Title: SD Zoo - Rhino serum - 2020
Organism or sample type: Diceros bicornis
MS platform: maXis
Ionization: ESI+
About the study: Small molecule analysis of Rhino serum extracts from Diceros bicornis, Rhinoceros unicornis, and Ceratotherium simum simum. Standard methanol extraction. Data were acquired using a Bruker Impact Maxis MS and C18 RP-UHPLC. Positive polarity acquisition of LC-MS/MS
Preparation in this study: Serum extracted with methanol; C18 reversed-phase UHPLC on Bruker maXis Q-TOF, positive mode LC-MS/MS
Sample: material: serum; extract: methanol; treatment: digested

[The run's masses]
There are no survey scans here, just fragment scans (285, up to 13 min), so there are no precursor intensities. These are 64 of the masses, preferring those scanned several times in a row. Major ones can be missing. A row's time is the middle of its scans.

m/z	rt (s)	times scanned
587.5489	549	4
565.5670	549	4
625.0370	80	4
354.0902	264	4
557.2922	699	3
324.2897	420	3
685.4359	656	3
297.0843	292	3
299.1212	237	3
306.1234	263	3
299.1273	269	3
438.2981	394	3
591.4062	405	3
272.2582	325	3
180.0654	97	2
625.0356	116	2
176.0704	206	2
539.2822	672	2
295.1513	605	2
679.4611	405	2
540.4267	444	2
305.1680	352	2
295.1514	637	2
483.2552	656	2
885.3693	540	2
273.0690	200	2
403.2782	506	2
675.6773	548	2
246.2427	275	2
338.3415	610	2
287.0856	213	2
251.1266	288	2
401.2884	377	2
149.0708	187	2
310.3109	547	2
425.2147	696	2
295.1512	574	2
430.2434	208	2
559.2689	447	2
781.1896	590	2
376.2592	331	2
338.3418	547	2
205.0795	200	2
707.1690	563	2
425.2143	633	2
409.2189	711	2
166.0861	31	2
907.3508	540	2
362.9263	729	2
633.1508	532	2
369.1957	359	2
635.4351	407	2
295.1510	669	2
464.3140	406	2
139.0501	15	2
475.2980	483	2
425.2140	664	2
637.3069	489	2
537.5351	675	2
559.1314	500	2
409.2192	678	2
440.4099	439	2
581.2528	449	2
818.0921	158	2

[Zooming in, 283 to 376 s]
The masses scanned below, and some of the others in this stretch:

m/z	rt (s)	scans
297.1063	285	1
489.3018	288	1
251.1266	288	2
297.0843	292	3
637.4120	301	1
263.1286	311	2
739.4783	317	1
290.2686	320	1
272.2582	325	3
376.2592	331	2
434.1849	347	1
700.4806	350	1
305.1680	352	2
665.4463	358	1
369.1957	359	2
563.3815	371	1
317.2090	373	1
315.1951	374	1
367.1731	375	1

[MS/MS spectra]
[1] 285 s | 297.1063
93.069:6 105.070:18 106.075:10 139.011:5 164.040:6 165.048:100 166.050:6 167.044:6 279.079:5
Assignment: Tentative composition C17H17N2OS+.
Peak assignments:
  105.070 C8H9+ (C9H8N2OS lost)
  165.048 C8H9N2S+ (C9H8O lost)

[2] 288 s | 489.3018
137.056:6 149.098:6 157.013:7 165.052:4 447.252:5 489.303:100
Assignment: Tentative composition C26H43NNaO6+. What was isolated is the M+1 isotope of that ion.

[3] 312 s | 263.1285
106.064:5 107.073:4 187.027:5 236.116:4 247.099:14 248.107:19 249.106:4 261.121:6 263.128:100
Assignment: Tentative composition C15H19O4+. A better scan would help confirm this.

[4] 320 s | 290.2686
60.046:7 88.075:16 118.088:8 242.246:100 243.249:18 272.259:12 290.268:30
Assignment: Tentative composition C16H36NO3+. This ion alone may not settle the call.

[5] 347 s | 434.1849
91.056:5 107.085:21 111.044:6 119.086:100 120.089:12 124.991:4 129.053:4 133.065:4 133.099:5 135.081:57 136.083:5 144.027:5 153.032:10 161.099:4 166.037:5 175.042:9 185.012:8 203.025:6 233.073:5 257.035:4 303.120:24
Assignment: Fragments with one fitting formula: 135.081 C9H11O+, 119.086 C9H11+, 107.085 C8H11+. No formula scored well. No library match.

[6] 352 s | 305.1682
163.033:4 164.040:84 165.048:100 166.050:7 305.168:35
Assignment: Tentative formulas, best first: C17H25N2OS+, score 0.71. Top candidate: [M+H]+ of C17H24N2OS. Assuming C17H25N2OS+: peaks explained: 165.048 C8H9N2S+, 163.033 C8H7N2S+. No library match.

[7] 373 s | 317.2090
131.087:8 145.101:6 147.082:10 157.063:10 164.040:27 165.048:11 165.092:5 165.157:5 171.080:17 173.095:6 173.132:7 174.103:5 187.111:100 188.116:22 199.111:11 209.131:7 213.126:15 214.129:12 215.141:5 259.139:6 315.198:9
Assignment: Tentative composition C18H30NaO3+. This ion alone may not settle the call.

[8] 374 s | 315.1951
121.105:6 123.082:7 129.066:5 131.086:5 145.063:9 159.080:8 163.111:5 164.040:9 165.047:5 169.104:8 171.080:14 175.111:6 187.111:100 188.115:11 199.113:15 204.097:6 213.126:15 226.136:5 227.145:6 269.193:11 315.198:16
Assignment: [M+H]+ of C20H26O3; a weak lead is CC(C)c1ccc2c(c1)C(=O)CC1C(C)(C(=O)O)CCCC21C or something close to it. A better scan would help confirm this.
Peak assignments:
  131.086 C10H11+ (C10H16O3 lost)
  159.080 C11H11O+ (C9H16O2 lost)
  171.080 C12H11O+ (C8H16O2 lost)
  175.111 C12H15O+ (C8H12O2 lost)
  187.111 C13H15O+ (C7H12O2 lost)
  199.113 C14H15O+ (C6H12O2 lost)
  315.198 C20H27O3+ (precursor)
Ranked candidates for C20H26O3 [M+H]+:
  CC(C)c1ccc2c(c1)C(=O)CC1C(C)(C(=O)O)CCCC21C 0.16
  12-Oxograndiflorenic acid, C=C1CC23CCC4C(C)(C(=O)O)CCCC4(C)C2=CC(=O)C1C3 0.07
  CC(C)c1ccc2c(c1)C(=O)CC1C(C)(OC=O)CCCC21C 0.04
  other 0.73

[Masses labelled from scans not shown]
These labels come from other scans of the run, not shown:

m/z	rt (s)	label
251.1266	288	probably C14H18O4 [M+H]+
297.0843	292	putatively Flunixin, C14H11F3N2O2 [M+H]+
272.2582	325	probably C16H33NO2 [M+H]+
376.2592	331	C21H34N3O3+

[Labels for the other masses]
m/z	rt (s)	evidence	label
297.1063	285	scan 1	tentatively C17H17N2OS+
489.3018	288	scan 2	perhaps an isotope peak of C26H43NNaO6+
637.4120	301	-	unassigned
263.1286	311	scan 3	tentatively C15H19O4+
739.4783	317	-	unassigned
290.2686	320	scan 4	tentatively C16H36NO3+
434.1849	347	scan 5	unassigned
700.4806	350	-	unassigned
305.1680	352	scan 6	unassigned
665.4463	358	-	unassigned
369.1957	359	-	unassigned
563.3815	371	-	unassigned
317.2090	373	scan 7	tentatively C18H30NaO3+
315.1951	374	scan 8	tentatively CC(C)c1ccc2c(c1)C(=O)CC1C(C)(C(=O)O)CCCC21C or an isomer, C20H26O3 [M+H]+
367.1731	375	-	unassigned